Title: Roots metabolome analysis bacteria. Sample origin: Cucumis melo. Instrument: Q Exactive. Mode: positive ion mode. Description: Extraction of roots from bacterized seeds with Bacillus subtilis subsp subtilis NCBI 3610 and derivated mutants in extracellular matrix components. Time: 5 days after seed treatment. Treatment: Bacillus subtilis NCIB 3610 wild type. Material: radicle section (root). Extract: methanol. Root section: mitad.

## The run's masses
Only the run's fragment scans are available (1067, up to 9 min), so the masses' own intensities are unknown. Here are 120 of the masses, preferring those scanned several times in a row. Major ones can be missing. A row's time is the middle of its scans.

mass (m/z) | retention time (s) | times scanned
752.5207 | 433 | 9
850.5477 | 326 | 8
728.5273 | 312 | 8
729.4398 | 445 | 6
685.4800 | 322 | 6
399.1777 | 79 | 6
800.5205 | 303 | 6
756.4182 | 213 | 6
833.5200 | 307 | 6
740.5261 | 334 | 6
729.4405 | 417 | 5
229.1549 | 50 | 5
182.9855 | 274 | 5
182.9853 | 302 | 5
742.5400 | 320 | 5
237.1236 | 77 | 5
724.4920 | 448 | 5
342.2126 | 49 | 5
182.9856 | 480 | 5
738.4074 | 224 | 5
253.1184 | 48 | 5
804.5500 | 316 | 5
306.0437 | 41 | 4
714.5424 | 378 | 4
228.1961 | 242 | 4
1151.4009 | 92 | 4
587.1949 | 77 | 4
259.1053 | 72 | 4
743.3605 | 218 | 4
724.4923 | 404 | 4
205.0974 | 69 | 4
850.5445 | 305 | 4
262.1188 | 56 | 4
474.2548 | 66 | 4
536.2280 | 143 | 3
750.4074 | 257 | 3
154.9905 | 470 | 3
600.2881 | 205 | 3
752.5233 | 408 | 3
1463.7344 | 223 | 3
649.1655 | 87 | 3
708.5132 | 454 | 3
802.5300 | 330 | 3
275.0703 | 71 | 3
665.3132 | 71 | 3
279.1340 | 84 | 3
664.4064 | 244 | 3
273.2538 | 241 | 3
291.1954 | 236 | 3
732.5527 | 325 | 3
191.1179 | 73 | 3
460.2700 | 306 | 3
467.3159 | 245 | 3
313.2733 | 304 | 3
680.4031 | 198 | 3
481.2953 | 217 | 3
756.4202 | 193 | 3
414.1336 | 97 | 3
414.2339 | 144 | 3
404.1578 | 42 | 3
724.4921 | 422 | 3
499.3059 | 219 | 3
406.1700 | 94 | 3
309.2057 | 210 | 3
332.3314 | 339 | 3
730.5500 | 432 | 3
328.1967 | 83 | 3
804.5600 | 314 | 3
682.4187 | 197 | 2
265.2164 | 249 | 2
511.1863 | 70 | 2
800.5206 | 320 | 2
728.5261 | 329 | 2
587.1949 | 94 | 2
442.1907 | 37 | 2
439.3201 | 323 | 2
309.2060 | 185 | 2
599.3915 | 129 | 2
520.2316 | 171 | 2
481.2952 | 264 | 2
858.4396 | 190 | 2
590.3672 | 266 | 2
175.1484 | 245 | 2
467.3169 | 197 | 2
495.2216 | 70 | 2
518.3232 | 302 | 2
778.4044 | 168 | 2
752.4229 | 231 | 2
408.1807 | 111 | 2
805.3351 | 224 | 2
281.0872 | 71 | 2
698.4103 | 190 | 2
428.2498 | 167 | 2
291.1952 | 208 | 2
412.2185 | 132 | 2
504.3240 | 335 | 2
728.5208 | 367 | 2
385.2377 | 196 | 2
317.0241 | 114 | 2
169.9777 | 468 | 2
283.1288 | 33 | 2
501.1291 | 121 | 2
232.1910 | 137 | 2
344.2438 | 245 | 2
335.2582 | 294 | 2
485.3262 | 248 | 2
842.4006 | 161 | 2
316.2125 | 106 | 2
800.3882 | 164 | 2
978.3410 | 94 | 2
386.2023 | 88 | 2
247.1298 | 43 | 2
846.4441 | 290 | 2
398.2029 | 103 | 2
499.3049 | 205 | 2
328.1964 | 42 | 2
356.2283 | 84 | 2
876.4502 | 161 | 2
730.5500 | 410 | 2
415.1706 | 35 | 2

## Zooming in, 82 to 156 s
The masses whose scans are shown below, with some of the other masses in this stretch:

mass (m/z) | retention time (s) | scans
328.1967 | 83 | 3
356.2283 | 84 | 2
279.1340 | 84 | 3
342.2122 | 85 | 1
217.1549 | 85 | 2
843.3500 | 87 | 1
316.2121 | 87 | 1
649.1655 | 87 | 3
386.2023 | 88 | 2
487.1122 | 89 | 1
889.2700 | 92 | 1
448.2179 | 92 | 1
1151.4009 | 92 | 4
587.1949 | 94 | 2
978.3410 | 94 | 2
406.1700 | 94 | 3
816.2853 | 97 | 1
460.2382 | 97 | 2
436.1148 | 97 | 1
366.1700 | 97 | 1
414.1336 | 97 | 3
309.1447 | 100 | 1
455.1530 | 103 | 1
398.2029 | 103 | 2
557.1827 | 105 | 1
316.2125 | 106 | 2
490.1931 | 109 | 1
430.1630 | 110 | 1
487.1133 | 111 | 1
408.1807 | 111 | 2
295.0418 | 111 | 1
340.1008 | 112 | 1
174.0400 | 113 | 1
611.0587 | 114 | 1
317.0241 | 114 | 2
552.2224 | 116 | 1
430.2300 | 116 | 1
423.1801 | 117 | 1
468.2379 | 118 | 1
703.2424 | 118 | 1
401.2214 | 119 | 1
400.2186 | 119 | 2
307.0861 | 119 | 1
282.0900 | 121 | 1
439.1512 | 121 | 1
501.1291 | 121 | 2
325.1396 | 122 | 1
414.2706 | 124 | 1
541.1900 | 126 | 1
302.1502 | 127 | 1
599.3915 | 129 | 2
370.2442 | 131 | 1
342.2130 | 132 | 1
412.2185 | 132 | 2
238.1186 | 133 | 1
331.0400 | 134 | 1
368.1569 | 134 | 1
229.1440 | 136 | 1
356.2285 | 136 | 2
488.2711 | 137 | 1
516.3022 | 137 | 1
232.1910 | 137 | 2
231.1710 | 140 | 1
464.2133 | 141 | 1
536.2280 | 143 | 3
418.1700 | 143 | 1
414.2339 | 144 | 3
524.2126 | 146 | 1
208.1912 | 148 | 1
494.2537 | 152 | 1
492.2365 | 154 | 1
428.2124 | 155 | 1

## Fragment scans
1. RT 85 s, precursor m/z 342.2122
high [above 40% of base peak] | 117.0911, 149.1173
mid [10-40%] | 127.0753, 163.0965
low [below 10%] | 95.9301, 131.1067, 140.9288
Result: Ion C14H32NO8+, likely [M+NH4]+ of C14H28O8; structure open. (p = 0.83).
Annotated peaks:
  m/z 163.0965 C7H15O4+
  m/z 149.1173 C7H17O3+
  m/z 131.1067 C7H15O2+
  m/z 127.0753 C7H11O2+
  m/z 117.0911 C6H13O2+

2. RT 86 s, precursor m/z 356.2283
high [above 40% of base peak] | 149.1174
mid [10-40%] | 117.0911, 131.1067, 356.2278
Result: Candidate ion formulas, none certain: C15H34NO8+, score 0.61. Top candidate: [M+NH4]+ of C15H30O8. If C15H34NO8+: assigned ions: 149.1174 C7H17O3+, 131.1067 C7H15O2+, 117.0911 C6H13O2+.

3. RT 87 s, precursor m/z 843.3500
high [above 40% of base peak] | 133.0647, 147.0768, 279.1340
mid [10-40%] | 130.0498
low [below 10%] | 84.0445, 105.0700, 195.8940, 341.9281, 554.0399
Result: By mass alone: 147.0768 C5H11N2O3+, 130.0498 C5H8NO3+, 105.0700 C8H9+.

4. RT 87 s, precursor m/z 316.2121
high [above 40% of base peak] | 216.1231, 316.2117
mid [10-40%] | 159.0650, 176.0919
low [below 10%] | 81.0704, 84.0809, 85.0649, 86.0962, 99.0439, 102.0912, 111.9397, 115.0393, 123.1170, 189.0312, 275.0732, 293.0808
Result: [M+H]+ of C16H29NO5; best candidate, uncertain: COC(=O)CCC(=O)OCCN1C(C)(C)CC(O)CC1(C)C. (p = 0.65).
Structure candidates for C16H29NO5 [M+H]+, most likely first:
  COC(=O)CCC(=O)OCCN1C(C)(C)CC(O)CC1(C)C 0.65
  C=C(CC(=O)OC)OOCCN1C(C)(C)CC(O)CC1(C)C 0.06
  COC(=O)CCC(=O)OCCN1C(C)(C)CCC(O)C1(C)C 0.03
  something else 0.26
Annotated peaks:
  m/z 316.2117 C16H30NO5+ (precursor)
  m/z 216.1231 C10H18NO4+
  m/z 176.0919 C7H14NO4+
  m/z 159.0650 C7H11O4+
  m/z 99.0439 C5H7O2+
  m/z 85.0649 C5H9O+

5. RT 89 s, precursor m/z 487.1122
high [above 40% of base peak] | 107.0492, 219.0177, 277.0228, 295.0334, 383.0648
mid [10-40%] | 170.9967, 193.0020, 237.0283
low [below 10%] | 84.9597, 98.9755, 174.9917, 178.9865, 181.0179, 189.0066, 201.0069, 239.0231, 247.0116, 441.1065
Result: Candidate ion formulas, none certain: C18H23N4O10S+, score 0.12. By mass alone: 107.0492 C7H7O+.

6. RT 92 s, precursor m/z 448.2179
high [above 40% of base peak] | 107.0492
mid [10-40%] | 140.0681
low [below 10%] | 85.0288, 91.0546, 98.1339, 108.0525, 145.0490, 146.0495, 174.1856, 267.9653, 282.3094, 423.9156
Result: By mass alone: 107.0492 C7H7O+, 91.0546 C7H7+, 85.0288 C4H5O2+.

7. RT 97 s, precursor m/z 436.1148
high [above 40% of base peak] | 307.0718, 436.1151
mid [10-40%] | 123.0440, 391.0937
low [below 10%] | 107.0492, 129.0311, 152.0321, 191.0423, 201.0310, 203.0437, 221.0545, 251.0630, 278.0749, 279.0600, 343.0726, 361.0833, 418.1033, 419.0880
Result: Ion C17H23N3NaO7S+, likely [M+Na]+ of C17H23N3O7S; structure open. (p = 0.97). Class: Carboxylic acids and derivatives.
Structure candidates for C17H23N3O7S [M+Na]+, most likely first:
  S-(4-Hydroxybenzyl)glutathione, NC(CCC(=O)NC(CSCc1ccc(O)cc1)C(=O)NCC(=O)O)C(=O)O 0.18
  something else 0.82
Annotated peaks:
  m/z 436.1151 C17H23N3NaO7S+ (precursor)
  m/z 419.0880 C17H20N2NaO7S+ (NH3 lost)
  m/z 418.1033 C17H21N3NaO6S+ (H2O lost)
  m/z 391.0937 C16H20N2NaO6S+ (CH3NO lost)
  m/z 361.0833 C15H18N2NaO5S+ (C2H5NO2 lost)
  m/z 343.0726 C15H16N2NaO4S+ (C2H7NO3 lost)
  m/z 307.0718 C12H16N2NaO4S+
  m/z 152.0321 C5H7NNaO3+
  m/z 129.0311 C7H6NaO+
  m/z 123.0440 C7H7O2+
  m/z 107.0492 C7H7O+

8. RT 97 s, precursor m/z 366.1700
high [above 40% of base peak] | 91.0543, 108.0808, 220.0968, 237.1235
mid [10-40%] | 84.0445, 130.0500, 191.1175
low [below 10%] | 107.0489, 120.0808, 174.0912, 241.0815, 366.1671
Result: Candidate ion formulas, none certain: C14H28N3O6S+, score 0.59. Top candidate: [M+H]+ of C14H27N3O6S. If C14H28N3O6S+: peaks explained: 237.1235 C12H17N2O3+, 220.0968 C12H14NO3+, 191.1175 C11H15N2O+, 130.0500 C5H8NO3+, 108.0808 C7H10N+, 91.0543 C7H7+, 84.0445 C4H6NO+.

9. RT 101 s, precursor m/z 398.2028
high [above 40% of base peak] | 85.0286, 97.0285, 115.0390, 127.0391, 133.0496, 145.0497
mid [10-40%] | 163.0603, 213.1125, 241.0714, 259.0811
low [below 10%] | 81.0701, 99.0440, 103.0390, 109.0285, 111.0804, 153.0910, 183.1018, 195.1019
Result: [M+NH4]+ of C16H28O10; a weak lead is C=C(C)CCOC1OC(COC2OCC(O)C(O)C2O)C(O)C(O)C1O or something close to it. (p = 0.52). Class: Fatty Acyls.
Structure candidates for C16H28O10 [M+NH4]+, most likely first:
  C=C(C)CCOC1OC(COC2OCC(O)C(O)C2O)C(O)C(O)C1O 0.08
  C=C(C)CCOC1OC(COC2OC(CO)C(O)C2O)C(O)C(O)C1O 0.05
  CCC=CCOC1OC(COC2OCC(O)C(O)C2O)C(O)C(O)C1O 0.05
  something else 0.82
Annotated peaks:
  m/z 213.1125 C11H17O4+
  m/z 195.1019 C11H15O3+
  m/z 183.1018 C10H15O3+
  m/z 163.0603 C6H11O5+
  m/z 153.0910 C9H13O2+
  m/z 145.0497 C6H9O4+
  m/z 133.0496 C5H9O4+
  m/z 127.0391 C6H7O3+
  m/z 115.0390 C5H7O3+
  m/z 111.0804 C7H11O+
  m/z 109.0285 C6H5O2+
  m/z 103.0390 C4H7O3+
  m/z 99.0440 C5H7O2+
  m/z 97.0285 C5H5O2+
  m/z 85.0286 C4H5O2+
  m/z 81.0701 C6H9+

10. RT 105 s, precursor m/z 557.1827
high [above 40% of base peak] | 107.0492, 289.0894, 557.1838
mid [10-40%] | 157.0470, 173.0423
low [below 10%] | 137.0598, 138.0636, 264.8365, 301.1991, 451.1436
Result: Candidate ion formulas, none certain: C23H34NaO14+, score 0.15. By mass alone: 107.0492 C7H7O+.

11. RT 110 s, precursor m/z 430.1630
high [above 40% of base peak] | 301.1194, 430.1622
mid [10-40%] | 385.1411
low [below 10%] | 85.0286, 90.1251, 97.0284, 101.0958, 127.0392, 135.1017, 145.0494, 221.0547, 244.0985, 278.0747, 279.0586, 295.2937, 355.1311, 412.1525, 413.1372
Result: [M+Na]+ of C16H29N3O7S; a weak lead is CCCCCC(O)SCC(NC(=O)CCC(N)C(=O)O)C(=O)NCC(=O)O or something close to it. (p = 0.51). Class: Carboxylic acids and derivatives.
Annotated peaks:
  m/z 430.1622 C16H29N3NaO7S+ (precursor)
  m/z 413.1372 C16H26N2NaO7S+ (NH3 lost)
  m/z 412.1525 C16H27N3NaO6S+ (H2O lost)
  m/z 385.1411 C15H26N2NaO6S+ (CH3NO lost)
  m/z 301.1194 C11H22N2NaO4S+
  m/z 145.0494 C6H9O4+
  m/z 135.1017 C6H15O3+
  m/z 127.0392 C6H7O3+
  m/z 101.0958 C6H13O+
  m/z 97.0284 C5H5O2+
  m/z 85.0286 C4H5O2+

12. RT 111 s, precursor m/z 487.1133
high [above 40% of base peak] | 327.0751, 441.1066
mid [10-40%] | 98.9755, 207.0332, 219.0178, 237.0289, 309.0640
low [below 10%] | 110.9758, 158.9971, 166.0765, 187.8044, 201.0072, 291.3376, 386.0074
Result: Likely metal adduct ion. (p = 0.55)

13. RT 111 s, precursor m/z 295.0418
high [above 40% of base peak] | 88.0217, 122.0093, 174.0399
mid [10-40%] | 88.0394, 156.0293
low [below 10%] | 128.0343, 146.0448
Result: Tentative composition C9H15N2O5S2+. Another ion of the same compound would help confirm this. (p = 0.72).
Annotated peaks:
  m/z 156.0293 C6H6NO4+
  m/z 128.0343 C5H6NO3+
  m/z 88.0394 C3H6NO2+
  m/z 88.0217 C3H6NS+

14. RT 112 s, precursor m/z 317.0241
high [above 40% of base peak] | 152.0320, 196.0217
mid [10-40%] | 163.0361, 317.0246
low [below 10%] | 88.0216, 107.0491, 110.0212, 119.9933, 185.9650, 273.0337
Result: Tentative composition C9H14N2NaO5S2+. (p = 0.73). Class: Carboxylic acids and derivatives.
Annotated peaks:
  m/z 317.0246 C9H14N2NaO5S2+ (precursor)
  m/z 273.0337 C8H14N2NaO3S2+ (CO2 lost)
  m/z 152.0320 C5H7NNaO3+

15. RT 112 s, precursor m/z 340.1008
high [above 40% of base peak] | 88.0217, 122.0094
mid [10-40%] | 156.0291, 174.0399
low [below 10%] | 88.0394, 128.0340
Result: Candidate ion formulas, none certain: C11H22N3O5S2+, score 0.08. By mass alone: 88.0394 C3H6NO2+.

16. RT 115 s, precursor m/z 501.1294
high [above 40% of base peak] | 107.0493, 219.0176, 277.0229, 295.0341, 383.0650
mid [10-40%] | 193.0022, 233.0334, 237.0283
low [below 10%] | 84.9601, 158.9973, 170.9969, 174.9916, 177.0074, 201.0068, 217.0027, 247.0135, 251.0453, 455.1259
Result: Likely metal adduct ion. (p = 0.53)

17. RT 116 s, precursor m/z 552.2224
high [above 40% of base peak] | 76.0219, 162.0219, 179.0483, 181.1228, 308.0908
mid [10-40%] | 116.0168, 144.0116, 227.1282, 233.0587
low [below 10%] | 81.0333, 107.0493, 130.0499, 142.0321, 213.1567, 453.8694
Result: By mass alone: 130.0499 C5H8NO3+, 107.0493 C7H7O+.

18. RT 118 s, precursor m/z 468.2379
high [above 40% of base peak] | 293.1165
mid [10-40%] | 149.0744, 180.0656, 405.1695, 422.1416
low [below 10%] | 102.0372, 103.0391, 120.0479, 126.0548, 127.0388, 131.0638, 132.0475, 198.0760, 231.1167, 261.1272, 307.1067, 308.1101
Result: Candidate ion formulas, none certain: C19H38N3O8S+, score 0.49.

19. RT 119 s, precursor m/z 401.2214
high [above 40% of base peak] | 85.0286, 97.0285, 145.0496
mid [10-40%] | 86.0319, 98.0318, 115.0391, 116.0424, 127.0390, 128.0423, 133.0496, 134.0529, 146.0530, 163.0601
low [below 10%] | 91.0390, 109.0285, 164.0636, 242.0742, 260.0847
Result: Ion C16H34NO10+, likely [M+NH4]+ of C16H30O10; structure open. (p = 0.89) Class: Fatty Acyls. The selected precursor is its M+1 isotope peak.

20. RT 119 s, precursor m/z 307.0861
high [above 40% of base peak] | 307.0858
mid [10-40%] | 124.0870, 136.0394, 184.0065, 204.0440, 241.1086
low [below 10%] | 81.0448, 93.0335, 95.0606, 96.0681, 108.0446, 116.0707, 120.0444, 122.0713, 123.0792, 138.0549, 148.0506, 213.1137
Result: [M+H]+ of C13H14N4O3S, probably Cc1cc(C)nc(NS(=O)(=O)c2ccc(NC=O)cc2)n1. (p = 0.73). Class: Benzene and substituted derivatives.
Structure candidates for C13H14N4O3S [M+H]+, most likely first:
  Cc1cc(C)nc(NS(=O)(=O)c2ccc(NC=O)cc2)n1 0.73
  something else 0.27
Annotated peaks:
  m/z 307.0858 C13H15N4O3S+ (precursor)
  m/z 241.1086 C13H13N4O+ (H2O2S lost)
  m/z 204.0440 C6H10N3O3S+
  m/z 184.0065 C7H6NO3S+
  m/z 148.0506 C7H6N3O+
  m/z 138.0549 C7H8NO2+
  m/z 136.0394 C7H6NO2+
  m/z 124.0870 C6H10N3+
  m/z 123.0792 C6H9N3+•
  m/z 122.0713 C6H8N3+
  m/z 120.0444 C7H6NO+
  m/z 108.0446 C6H6NO+
  m/z 93.0335 C6H5O+

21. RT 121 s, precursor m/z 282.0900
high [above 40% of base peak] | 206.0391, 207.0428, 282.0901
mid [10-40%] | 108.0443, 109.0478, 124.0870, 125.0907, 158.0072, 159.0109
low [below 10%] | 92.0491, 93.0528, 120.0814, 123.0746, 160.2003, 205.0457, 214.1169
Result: By mass alone: 124.0870 C6H10N3+, 108.0443 C6H6NO+.

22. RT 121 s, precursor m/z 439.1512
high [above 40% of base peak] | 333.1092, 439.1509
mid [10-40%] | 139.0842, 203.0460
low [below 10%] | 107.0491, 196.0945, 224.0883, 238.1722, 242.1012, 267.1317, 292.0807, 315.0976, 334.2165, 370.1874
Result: Ion C18H28N2NaO7S+, likely [M+Na]+ of C18H28N2O7S; structure open. (p = 0.87).
Structure candidates for C18H28N2O7S [M+Na]+, most likely first:
  CC(C)(CO)C(O)C(=O)NCCC(=O)NCCS(=O)(=O)Cc1ccc(O)cc1 (in silico) 0.21
  something else 0.79
Annotated peaks:
  m/z 439.1509 C18H28N2NaO7S+ (precursor)
  m/z 333.1092 C11H22N2NaO6S+
  m/z 267.1317 C11H20N2NaO4+
  m/z 196.0945 C8H15NNaO3+
  m/z 139.0842 C5H12N2NaO+
  m/z 107.0491 C7H7O+

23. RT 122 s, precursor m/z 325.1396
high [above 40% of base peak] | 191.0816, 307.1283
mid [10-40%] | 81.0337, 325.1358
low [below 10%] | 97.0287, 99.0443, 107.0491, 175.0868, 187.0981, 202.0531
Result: [M+H]+ of C15H20N2O6, probably Quinoxalinedione + 2Methyl +, Cc1cc2[nH]c(=O)c(=O)n(CC(O)C(O)C(O)CO)c2cc1C. (p = 0.74). Class: Diazanaphthalenes. This scan alone may not settle the call.
Structure candidates for C15H20N2O6 [M+H]+, most likely first:
  Quinoxalinedione + 2Methyl +, Cc1cc2[nH]c(=O)c(=O)n(CC(O)C(O)C(O)CO)c2cc1C 0.74
  something else 0.26
Annotated peaks:
  m/z 325.1358 C15H21N2O6+ (precursor)
  m/z 307.1283 C15H19N2O5+ (H2O lost)
  m/z 191.0816 C10H11N2O2+
  m/z 107.0491 C7H7O+
  m/z 99.0443 C5H7O2+
  m/z 97.0287 C5H5O2+
  m/z 81.0337 C5H5O+

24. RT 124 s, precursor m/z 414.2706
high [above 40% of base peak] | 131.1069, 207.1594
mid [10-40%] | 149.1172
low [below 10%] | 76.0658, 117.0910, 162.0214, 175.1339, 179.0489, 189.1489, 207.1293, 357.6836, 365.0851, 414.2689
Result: Tentative composition C18H40NO9+. (p = 0.64).
Annotated peaks:
  m/z 414.2689 C18H40NO9+ (precursor)
  m/z 207.1594 C10H23O4+
  m/z 189.1489 C10H21O3+
  m/z 175.1339 C9H19O3+
  m/z 149.1172 C7H17O3+
  m/z 131.1069 C7H15O2+
  m/z 117.0910 C6H13O2+

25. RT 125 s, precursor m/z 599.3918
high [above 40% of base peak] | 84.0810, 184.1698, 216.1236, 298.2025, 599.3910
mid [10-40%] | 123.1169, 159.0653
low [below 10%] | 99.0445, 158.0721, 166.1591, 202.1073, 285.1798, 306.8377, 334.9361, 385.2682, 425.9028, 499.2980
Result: Tentative composition C31H55N2O9+. (p = 0.67).
Annotated peaks:
  m/z 599.3910 C31H55N2O9+ (precursor)
  m/z 385.2682 C20H37N2O5+
  m/z 298.2025 C16H28NO4+
  m/z 285.1798 C14H25N2O4+
  m/z 216.1236 C10H18NO4+
  m/z 202.1073 C9H16NO4+
  m/z 184.1698 C11H22NO+
  m/z 166.1591 C11H20N+
  m/z 159.0653 C7H11O4+
  m/z 123.1169 C9H15+
  m/z 99.0445 C5H7O2+
  m/z 84.0810 C5H10N+

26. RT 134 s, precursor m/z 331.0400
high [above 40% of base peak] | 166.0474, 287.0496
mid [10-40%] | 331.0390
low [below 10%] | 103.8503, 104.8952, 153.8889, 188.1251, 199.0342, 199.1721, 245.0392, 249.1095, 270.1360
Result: Tentative composition C10H16N2NaO5S2+. (p = 0.63). Class: Carboxylic acids and derivatives.
Structure candidates for C10H16N2O5S2 [M+Na]+, most likely first:
  CN(C)C(=S)SCCC(NC(=O)CC(=O)O)C(=O)O (in silico) 0.12
  something else 0.88
Annotated peaks:
  m/z 331.0390 C10H16N2NaO5S2+ (precursor)
  m/z 287.0496 C9H16N2NaO3S2+ (CO2 lost)
  m/z 245.0392 C7H14N2NaO2S2+ (C3H2O3 lost)
  m/z 166.0474 C6H9NNaO3+

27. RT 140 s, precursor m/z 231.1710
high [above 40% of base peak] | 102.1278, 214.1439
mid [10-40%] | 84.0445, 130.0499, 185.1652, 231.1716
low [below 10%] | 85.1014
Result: [M+H]+ of C11H22N2O3; best candidate, uncertain: 2-amino-5-(hexylamino)-5-oxopentanoic acid, CCCCCCNC(=O)CCC(N)C(=O)O. (p = 0.56).
Structure candidates for C11H22N2O3 [M+H]+, most likely first:
  2-amino-5-(hexylamino)-5-oxopentanoic acid, CCCCCCNC(=O)CCC(N)C(=O)O 0.56
  something else 0.44
Annotated peaks:
  m/z 231.1716 C11H23N2O3+ (precursor)
  m/z 214.1439 C11H20NO3+ (NH3 lost)
  m/z 185.1652 C10H21N2O+ (CH2O2 lost)
  m/z 130.0499 C5H8NO3+
  m/z 102.1278 C6H16N+
  m/z 85.1014 C6H13+
  m/z 84.0445 C4H6NO+

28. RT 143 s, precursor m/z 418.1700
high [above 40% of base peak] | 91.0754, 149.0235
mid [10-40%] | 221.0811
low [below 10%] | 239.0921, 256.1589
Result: Ion C18H28NO10+, likely [M+NH4]+ of C18H24O10; structure open. (p = 0.82).
Annotated peaks:
  m/z 239.0921 C12H15O5+
  m/z 221.0811 C12H13O4+
  m/z 149.0235 C8H5O3+
  m/z 91.0754 C4H11O2+

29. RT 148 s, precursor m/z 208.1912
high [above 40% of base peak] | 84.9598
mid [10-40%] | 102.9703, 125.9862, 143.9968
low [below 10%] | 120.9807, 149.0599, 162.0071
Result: Tentative composition C10H26NO3+. This spectrum alone may not be enough to confirm it. Some main peaks are unassigned, so the spectrum may be mixed.

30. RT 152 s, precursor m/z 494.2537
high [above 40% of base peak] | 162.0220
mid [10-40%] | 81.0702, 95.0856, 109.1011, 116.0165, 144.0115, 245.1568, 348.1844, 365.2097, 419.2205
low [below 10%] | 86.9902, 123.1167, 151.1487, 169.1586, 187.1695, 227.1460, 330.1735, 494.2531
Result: Losses from the precursor: C2H5NO2 to 419.2205, C5H7NO3 to 365.2097. By mass alone: 109.1011 C8H13+, 95.0856 C7H11+, 81.0702 C6H9+.

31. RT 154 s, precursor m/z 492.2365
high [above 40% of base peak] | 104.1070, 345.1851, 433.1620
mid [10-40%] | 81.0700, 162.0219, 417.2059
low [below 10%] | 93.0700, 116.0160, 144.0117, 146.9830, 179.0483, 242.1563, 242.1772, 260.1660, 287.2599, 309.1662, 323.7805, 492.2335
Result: Losses from the precursor: C3H9N to 433.1620. By mass alone: 104.1070 C5H14NO+, 93.0700 C7H9+, 81.0700 C6H9+. Commonly read as 104.1070 (choline), though other structures fit.

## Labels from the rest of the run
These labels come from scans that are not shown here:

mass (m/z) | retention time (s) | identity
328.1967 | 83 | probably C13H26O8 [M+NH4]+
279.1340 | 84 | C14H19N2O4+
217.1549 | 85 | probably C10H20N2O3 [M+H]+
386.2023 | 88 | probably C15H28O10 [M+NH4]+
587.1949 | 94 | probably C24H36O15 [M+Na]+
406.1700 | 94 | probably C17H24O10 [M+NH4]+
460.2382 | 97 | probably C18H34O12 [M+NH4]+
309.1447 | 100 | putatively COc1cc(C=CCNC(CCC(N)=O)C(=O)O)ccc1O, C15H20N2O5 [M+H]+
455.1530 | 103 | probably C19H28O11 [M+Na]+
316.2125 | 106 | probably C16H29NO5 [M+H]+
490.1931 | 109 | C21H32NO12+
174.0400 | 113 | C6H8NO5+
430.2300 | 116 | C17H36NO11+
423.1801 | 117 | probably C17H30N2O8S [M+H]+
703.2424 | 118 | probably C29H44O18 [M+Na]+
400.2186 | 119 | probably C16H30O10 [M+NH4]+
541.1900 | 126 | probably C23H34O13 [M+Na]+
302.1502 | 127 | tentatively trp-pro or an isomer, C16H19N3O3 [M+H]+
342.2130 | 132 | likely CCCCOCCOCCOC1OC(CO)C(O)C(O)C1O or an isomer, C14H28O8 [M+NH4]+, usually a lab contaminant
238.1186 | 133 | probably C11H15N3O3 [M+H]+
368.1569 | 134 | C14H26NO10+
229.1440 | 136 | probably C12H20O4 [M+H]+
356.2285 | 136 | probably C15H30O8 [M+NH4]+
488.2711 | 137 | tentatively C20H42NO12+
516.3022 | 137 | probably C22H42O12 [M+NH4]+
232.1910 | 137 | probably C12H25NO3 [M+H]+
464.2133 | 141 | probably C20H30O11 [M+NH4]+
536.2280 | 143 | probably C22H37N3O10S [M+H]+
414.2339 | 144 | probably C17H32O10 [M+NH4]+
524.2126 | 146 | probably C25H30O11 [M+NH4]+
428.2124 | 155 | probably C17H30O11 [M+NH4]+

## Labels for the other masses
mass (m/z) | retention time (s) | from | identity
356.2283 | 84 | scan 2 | unassigned
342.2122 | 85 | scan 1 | probably C14H28O8 [M+NH4]+
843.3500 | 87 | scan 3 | unassigned
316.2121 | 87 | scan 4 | tentatively COC(=O)CCC(=O)OCCN1C(C)(C)CC(O)CC1(C)C, C16H29NO5 [M+H]+, usually a lab contaminant
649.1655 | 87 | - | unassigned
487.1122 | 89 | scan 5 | unassigned
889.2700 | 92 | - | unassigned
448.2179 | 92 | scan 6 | unassigned
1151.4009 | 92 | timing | probably [2M+Na]+ of the molecule that gives 587.1949 (C24H36O15)
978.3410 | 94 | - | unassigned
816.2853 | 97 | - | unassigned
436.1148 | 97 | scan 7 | probably C17H23N3O7S [M+Na]+
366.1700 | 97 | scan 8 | unassigned
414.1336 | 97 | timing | probably [M+H]+ of the molecule that gives 436.1148 (C17H23N3O7S)
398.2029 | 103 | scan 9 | tentatively C=C(C)CCOC1OC(COC2OCC(O)C(O)C2O)C(O)C(O)C1O or an isomer, C16H28O10 [M+NH4]+
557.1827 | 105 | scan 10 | unassigned
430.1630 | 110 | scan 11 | tentatively CCCCCC(O)SCC(NC(=O)CCC(N)C(=O)O)C(=O)NCC(=O)O or an isomer, C16H29N3O7S [M+Na]+
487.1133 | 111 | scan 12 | probably a metal adduct ion
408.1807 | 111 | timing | probably [M+H]+ of the molecule that gives 430.1630 (C16H29N3O7S)
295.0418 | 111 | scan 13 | tentatively C9H15N2O5S2+
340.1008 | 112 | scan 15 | unassigned
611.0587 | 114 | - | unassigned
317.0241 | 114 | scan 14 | tentatively C9H14N2NaO5S2+
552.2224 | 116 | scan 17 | unassigned
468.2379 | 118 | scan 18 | unassigned
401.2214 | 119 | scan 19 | perhaps an isotope peak of C16H34NO10+
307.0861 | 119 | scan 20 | likely Cc1cc(C)nc(NS(=O)(=O)c2ccc(NC=O)cc2)n1, C13H14N4O3S [M+H]+
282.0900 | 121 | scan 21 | unassigned
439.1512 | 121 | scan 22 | probably C18H28N2O7S [M+Na]+
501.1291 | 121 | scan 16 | probably a metal adduct ion
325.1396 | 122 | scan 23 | likely Quinoxalinedione + 2Methyl +, C15H20N2O6 [M+H]+
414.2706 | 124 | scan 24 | tentatively C18H40NO9+
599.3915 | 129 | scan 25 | tentatively C31H55N2O9+
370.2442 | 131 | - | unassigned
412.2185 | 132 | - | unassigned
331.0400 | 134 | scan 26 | tentatively C10H16N2NaO5S2+
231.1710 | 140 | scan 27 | tentatively 2-amino-5-(hexylamino)-5-oxopentanoic acid, C11H22N2O3 [M+H]+
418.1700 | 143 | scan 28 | probably C18H24O10 [M+NH4]+
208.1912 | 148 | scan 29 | tentatively C10H26NO3+ (the spectrum may be mixed)
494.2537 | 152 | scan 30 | unassigned
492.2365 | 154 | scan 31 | unassigned

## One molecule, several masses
- At 94 s, 2 masses probably come from one molecule, C24H36O15: 587.1949 [M+Na]+ and 1151.4009 [2M+Na]+.
- At 97 s, 2 masses probably come from one molecule, C17H23N3O7S: 436.1148 [M+Na]+ and 414.1336 [M+H]+.
- At 110 s, 2 masses probably come from one molecule, tentatively CCCCCC(O)SCC(NC(=O)CCC(N)C(=O)O)C(=O)NCC(=O)O or an isomer (C16H29N3O7S): 430.1630 [M+Na]+ and 408.1807 [M+H]+.